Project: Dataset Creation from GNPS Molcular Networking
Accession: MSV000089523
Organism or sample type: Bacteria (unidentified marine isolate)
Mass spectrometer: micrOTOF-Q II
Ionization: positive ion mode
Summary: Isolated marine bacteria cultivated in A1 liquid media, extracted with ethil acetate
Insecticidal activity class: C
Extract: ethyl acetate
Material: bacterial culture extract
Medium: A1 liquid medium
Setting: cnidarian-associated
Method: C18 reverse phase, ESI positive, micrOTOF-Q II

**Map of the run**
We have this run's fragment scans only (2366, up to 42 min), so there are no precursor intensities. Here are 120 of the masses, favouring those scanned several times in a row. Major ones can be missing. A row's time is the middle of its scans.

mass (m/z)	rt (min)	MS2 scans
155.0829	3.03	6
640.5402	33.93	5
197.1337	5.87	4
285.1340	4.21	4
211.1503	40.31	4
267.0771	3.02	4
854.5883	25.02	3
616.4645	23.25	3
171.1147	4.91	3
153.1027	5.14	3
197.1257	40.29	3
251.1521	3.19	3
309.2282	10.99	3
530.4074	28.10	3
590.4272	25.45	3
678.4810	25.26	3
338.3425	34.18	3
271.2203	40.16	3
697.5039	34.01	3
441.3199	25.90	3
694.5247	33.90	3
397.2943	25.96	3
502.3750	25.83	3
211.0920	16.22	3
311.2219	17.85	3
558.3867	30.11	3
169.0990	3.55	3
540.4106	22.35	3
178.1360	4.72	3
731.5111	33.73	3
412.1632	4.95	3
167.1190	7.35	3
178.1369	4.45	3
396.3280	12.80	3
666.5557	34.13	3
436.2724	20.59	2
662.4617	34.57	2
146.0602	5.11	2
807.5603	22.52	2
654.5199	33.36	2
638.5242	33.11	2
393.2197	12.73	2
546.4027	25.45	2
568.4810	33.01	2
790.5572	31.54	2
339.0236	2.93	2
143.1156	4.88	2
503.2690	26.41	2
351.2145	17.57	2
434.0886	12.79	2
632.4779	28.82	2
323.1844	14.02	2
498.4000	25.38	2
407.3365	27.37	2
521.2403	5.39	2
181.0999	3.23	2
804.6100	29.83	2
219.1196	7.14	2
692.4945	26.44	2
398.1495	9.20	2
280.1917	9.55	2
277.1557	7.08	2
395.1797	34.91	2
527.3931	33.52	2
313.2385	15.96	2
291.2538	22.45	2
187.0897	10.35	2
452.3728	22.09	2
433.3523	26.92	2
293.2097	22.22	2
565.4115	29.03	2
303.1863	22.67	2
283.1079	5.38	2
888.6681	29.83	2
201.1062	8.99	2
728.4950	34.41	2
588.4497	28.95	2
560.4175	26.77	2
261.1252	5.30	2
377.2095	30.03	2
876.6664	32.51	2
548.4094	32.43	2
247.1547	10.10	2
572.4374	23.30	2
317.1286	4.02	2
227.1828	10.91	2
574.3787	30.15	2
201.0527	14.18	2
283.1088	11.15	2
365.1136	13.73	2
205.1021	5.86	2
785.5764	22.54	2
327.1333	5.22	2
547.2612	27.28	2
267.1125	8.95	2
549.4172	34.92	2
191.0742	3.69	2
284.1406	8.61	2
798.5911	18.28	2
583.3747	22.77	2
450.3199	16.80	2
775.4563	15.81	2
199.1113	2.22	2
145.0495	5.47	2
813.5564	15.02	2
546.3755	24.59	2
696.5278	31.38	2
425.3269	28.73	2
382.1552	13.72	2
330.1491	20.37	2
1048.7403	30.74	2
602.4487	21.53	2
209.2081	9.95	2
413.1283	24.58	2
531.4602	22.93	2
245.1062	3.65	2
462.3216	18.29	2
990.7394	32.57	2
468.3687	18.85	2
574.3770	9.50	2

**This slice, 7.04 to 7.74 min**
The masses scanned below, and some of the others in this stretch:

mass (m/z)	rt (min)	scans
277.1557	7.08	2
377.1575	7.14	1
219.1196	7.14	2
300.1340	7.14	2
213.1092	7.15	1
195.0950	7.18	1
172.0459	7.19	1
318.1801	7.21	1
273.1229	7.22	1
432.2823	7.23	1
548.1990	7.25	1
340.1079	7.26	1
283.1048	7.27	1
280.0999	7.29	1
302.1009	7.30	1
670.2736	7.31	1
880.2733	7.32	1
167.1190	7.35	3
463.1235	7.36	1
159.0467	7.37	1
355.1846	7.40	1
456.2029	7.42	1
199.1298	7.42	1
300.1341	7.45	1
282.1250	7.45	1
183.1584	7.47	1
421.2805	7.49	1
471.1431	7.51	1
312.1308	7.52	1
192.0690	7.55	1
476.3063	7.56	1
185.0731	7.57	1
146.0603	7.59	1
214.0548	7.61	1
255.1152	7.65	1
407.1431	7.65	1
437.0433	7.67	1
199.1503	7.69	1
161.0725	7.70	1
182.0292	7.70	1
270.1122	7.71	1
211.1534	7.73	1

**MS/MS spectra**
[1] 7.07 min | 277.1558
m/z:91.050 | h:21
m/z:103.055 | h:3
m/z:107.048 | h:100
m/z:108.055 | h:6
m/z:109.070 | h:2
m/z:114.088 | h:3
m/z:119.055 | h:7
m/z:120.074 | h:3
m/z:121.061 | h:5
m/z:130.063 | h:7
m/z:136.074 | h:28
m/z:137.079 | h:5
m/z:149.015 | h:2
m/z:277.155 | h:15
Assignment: Likely Cyclo(Tyr-Leu), CC(C)CC1NC(=O)C(Cc2ccc(O)cc2)NC1=O or a close isomer (C15H20N2O3, [M+H]+). Confidence 0.75. Class: Carboxylic acids and derivatives. This scan alone may not settle the call.
Peak formulas, by exact mass: 91.050 C2H7N2O2+; 107.048 C7H7O+; 121.061 C3H9N2O3+; 277.155 C15H21N2O3+ (precursor)

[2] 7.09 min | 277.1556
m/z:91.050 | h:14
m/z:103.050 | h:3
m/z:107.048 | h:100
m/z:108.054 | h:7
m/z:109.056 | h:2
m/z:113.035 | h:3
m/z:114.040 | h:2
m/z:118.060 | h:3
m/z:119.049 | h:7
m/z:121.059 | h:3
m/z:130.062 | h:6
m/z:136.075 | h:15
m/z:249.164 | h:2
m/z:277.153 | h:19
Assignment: C15H20N2O3, [M+H]+: Cyclo(Tyr-Leu) or an isomer (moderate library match). CC(C)CC1NC(=O)C(Cc2ccc(O)cc2)NC1=O.
Peak formulas, by exact mass: 91.050 C2H7N2O2+; 107.048 C7H7O+; 119.049 C8H7O+; 121.059 C3H9N2O3+; 136.075 C8H10NO+; 277.153 C15H21N2O3+ (precursor)

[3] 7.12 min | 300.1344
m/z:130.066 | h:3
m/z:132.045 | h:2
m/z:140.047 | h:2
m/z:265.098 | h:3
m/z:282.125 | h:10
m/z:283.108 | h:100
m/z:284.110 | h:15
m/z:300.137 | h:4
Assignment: Ion C16H18N3O3+, likely [M+H]+ of C16H17N3O3; structure open. This scan alone may not settle the call. Confidence 0.87.
Possible structures for C16H17N3O3 [M+H]+ (probability): O=C1C2CC3(O)c4ccccc4NC3N2C(=O)C2CCCN12, p=0.39; not listed, p=0.61
Peak formulas, by exact mass: 283.108 C16H15N2O3+ (loss of NH3)

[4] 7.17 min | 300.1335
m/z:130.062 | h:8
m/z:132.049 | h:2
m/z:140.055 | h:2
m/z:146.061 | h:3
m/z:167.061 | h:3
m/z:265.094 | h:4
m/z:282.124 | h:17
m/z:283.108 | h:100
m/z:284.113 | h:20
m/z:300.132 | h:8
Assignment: The ion is C16H18N3O3+. This scan alone may not settle the call.

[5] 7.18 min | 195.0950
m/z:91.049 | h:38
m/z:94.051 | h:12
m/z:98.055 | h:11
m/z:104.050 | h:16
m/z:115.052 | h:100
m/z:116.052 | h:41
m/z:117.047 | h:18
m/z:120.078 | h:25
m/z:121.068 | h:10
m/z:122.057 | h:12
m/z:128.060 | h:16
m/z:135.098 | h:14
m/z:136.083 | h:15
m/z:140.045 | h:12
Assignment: Neutral losses: C6H6 to 117.047.

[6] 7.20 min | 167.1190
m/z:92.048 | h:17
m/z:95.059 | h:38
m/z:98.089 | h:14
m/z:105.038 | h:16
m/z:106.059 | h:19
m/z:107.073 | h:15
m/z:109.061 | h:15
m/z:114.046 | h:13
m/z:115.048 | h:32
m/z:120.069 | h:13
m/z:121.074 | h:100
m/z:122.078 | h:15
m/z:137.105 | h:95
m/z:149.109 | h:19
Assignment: Ion C9H15N2O+, likely [M+H]+ of C9H14N2O; structure open. Much of the strong signal is not assigned to this ion.

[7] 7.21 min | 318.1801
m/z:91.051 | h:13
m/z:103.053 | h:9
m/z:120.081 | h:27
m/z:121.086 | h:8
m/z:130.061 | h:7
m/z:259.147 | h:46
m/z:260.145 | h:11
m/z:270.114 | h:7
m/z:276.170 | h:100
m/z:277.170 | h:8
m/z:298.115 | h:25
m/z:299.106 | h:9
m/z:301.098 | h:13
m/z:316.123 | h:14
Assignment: By mass alone: 120.081 C8H10N+, 103.053 C8H7+. Commonly read as 120.081 (phenylalanine immonium), though other structures fit.

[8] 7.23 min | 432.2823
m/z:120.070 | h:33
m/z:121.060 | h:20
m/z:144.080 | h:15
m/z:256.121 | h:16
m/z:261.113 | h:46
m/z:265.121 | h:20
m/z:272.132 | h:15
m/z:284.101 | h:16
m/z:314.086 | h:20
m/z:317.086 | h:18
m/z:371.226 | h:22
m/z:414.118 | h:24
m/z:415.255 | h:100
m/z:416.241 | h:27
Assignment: Best ion formula, uncertain: C18H42NO10+. This scan alone may not settle the call. Much of the strong signal is not assigned to this ion.

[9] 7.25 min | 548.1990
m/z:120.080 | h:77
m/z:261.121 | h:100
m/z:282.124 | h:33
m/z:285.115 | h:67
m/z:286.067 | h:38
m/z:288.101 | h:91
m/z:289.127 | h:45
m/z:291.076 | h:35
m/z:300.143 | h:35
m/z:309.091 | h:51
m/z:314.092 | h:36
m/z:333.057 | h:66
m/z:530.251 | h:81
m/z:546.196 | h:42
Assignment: By mass alone: 120.080 C8H10N+. Commonly read as 120.080 (phenylalanine immonium), though other structures fit.

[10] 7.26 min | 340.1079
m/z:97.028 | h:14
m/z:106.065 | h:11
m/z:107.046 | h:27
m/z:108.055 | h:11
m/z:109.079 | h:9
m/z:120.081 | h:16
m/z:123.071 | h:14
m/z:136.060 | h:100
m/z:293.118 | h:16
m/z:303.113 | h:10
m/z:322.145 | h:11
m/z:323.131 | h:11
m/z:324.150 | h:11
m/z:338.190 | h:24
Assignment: By mass alone: 120.081 C8H10N+, 106.065 C7H8N+. Commonly read as 120.081 (phenylalanine immonium), though other structures fit.

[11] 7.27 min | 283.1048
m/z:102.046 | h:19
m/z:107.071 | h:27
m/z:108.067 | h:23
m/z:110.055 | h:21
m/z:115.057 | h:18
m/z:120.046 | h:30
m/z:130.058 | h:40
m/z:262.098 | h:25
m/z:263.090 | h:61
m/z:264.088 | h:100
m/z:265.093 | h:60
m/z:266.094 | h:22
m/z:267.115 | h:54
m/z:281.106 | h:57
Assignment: Neutral losses: H2O to 265.093, C6H8O6 to 107.071.

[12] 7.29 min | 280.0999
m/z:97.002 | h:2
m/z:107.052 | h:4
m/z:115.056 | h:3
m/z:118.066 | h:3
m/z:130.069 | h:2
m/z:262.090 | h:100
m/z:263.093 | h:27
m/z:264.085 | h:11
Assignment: Ranked ion formulas (unconfirmed): C14H18NO3S+, score 0.66. Top candidate: [M+H]+ of C14H17NO3S. If C14H18NO3S+: assigned product ions: 262.090 C14H16NO2S+, 107.052 C4H11OS+.

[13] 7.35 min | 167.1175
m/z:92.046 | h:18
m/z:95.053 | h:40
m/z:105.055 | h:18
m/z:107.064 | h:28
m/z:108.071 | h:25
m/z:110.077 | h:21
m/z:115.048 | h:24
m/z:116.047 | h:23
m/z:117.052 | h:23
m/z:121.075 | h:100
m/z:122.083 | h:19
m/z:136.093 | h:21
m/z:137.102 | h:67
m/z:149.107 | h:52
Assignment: Best ion formula, uncertain: C9H15N2O+. This scan alone may not settle the call. Much of the strong signal is not assigned to this ion.

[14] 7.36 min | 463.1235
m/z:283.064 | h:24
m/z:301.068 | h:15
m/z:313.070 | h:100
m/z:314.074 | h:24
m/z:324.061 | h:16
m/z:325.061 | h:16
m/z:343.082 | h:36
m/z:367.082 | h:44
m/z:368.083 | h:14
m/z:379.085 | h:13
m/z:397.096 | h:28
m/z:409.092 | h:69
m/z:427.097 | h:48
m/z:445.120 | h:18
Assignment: The ion is C22H23O11+. Confidence 1.00.
Peak formulas, by exact mass: 283.064 C9H15O10+; 301.068 C16H13O6+; 313.070 C17H13O6+; 324.061 C18H12O6+•; 343.082 C18H15O7+; 367.082 C20H15O7+; 409.092 C22H17O8+ (loss of 3 H2O)

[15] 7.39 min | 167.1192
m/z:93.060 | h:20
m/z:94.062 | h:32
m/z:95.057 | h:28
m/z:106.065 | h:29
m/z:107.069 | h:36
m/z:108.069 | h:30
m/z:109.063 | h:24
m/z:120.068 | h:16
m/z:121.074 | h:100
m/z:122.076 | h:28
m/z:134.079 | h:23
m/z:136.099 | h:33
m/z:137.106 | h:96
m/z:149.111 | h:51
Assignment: Ion C9H15N2O+, likely [M+H]+ of C9H14N2O; structure open. Much of the strong signal is not assigned to this ion.

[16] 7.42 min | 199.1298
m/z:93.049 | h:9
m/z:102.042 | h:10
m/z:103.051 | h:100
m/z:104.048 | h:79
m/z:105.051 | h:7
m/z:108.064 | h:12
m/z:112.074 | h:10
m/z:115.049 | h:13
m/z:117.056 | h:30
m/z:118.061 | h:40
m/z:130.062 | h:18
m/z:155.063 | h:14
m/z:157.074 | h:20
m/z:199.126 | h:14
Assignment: Not annotated.

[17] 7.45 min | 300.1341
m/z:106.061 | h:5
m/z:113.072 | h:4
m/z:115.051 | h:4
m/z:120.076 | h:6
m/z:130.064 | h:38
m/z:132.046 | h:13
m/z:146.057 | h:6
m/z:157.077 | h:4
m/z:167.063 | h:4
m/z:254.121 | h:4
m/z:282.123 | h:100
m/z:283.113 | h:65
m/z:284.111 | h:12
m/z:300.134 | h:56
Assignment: Ion C16H18N3O3+, likely [M+H]+ of C16H17N3O3; structure open. This scan alone may not settle the call. Confidence 0.80.
Possible structures for C16H17N3O3 [M+H]+ (probability): O=C1C2CC3(O)c4ccccc4NC3N2C(=O)C2CCCN12, p=0.18; O=C1NC(CC23OC2Nc2ccccc23)C(=O)N2CCCC12 (in silico), p=0.05; CC12CCC(=O)N1C(Cc1c[nH]c3ccccc13)C(=O)N2O, p=0.03; not listed, p=0.74
Peak formulas, by exact mass: 120.076 C3H10N3O2+; 130.064 C9H8N+; 282.123 C16H16N3O2+ (loss of H2O); 300.134 C16H18N3O3+ (precursor)

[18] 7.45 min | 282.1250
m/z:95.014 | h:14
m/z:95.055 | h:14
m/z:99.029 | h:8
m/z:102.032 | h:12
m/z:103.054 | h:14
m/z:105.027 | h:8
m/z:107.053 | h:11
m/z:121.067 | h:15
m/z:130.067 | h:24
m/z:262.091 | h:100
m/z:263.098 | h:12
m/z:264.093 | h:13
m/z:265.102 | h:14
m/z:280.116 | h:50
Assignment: Best ion formula, uncertain: C16H16N3O2+. Much of the strong signal is not assigned to this ion.

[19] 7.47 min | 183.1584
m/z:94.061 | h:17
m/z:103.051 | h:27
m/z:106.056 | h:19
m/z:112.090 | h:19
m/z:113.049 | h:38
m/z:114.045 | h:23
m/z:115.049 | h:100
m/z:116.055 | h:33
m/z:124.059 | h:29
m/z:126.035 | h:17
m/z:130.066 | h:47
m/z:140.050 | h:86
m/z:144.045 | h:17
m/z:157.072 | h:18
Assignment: Unassigned.

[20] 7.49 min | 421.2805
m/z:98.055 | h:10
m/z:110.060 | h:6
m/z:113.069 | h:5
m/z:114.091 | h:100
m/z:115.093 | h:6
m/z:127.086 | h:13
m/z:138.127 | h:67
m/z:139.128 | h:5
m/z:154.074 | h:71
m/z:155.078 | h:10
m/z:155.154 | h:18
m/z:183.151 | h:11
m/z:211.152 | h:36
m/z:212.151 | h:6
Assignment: Best ion formula, uncertain: C22H37N4O4+. Confidence 0.65.
Peak formulas, by exact mass: 110.060 C6H8NO+; 114.091 C6H12NO+; 127.086 C6H11N2O+; 138.127 C9H16N+; 155.154 C9H19N2+

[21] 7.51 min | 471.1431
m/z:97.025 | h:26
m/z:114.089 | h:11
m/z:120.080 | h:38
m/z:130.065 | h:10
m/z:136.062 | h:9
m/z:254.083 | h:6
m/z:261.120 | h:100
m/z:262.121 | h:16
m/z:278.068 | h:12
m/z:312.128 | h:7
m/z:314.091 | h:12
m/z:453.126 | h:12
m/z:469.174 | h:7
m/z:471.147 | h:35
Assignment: By mass alone: 130.065 C9H8N+, 120.080 C8H10N+. Commonly read as 120.080 (phenylalanine immonium), though other structures fit.

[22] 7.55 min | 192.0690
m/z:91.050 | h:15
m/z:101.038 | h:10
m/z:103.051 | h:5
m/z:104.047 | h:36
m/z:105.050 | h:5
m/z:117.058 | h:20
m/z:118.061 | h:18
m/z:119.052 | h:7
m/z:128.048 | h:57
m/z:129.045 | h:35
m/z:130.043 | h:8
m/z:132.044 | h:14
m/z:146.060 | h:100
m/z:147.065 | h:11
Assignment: Reads as calcium adduct ion (CaC7H12N4+). Confidence 0.59.

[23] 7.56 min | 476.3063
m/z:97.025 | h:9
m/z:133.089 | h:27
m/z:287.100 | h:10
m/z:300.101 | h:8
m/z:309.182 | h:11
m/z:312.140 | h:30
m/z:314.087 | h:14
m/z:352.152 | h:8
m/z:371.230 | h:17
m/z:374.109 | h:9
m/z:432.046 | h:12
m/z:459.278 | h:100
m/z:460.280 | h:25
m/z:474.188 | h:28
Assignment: Neutral losses: NH3 to 459.278.

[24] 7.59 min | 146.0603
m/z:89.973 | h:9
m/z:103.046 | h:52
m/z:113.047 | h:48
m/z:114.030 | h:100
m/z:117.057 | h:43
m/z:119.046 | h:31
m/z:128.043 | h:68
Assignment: Best ion formula, uncertain: C9H8NO+. Much of the strong signal is not assigned to this ion.

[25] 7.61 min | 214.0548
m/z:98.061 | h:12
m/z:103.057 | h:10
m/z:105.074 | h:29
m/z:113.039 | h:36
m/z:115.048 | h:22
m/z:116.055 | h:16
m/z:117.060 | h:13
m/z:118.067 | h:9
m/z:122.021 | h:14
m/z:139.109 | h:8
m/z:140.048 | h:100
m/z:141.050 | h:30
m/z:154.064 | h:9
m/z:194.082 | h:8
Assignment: Unknown.

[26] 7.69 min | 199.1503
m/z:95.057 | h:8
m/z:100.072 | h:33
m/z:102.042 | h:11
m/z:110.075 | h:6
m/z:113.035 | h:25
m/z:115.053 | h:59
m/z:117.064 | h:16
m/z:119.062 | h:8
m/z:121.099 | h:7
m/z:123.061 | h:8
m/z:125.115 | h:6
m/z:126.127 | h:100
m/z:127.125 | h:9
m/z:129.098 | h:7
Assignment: Unassigned.

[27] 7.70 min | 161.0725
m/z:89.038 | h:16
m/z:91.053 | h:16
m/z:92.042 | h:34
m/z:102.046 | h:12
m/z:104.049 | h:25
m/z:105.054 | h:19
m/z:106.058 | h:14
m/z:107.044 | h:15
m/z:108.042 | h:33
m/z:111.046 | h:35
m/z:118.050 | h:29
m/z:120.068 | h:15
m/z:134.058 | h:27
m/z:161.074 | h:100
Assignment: By mass alone: 104.049 C7H6N+.

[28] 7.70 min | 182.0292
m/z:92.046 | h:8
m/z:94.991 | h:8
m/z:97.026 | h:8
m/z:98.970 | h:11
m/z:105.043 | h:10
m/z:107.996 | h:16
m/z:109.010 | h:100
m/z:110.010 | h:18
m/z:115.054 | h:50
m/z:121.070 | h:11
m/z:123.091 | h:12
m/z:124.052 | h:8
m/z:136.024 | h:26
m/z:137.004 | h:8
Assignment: By mass alone: 105.043 C6H5N2+.

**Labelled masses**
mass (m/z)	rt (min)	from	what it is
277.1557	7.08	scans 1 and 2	likely Cyclo(Tyr-Leu) or an isomer, C15H20N2O3 [M+H]+
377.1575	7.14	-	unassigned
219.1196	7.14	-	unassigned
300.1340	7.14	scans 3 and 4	probably C16H17N3O3 [M+H]+
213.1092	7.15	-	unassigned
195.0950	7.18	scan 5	unassigned
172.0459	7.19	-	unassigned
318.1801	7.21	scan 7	unassigned
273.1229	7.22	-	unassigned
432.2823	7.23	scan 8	tentatively C18H42NO10+ (the spectrum may be mixed)
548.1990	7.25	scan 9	unassigned
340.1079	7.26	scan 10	unassigned
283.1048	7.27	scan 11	unassigned
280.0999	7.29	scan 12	unassigned
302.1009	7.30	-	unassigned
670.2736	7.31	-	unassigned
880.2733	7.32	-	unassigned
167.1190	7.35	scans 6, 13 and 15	probably C9H14N2O [M+H]+ (the spectrum may be mixed)
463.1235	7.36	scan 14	C22H23O11+
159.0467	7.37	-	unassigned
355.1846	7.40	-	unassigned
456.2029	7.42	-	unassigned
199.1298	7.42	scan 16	unassigned
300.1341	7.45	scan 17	probably C16H17N3O3 [M+H]+
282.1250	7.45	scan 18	tentatively C16H16N3O2+ (the spectrum may be mixed)
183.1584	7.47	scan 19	unassigned
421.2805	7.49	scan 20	tentatively C22H37N4O4+
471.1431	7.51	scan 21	unassigned
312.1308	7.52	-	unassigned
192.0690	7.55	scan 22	probably a calcium adduct ion
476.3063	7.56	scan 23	unassigned
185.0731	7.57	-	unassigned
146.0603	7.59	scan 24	tentatively C9H8NO+ (the spectrum may be mixed)
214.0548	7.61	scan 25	unassigned
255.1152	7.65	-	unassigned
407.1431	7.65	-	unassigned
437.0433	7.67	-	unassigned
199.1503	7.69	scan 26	unassigned
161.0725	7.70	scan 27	unassigned
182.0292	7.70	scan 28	unassigned
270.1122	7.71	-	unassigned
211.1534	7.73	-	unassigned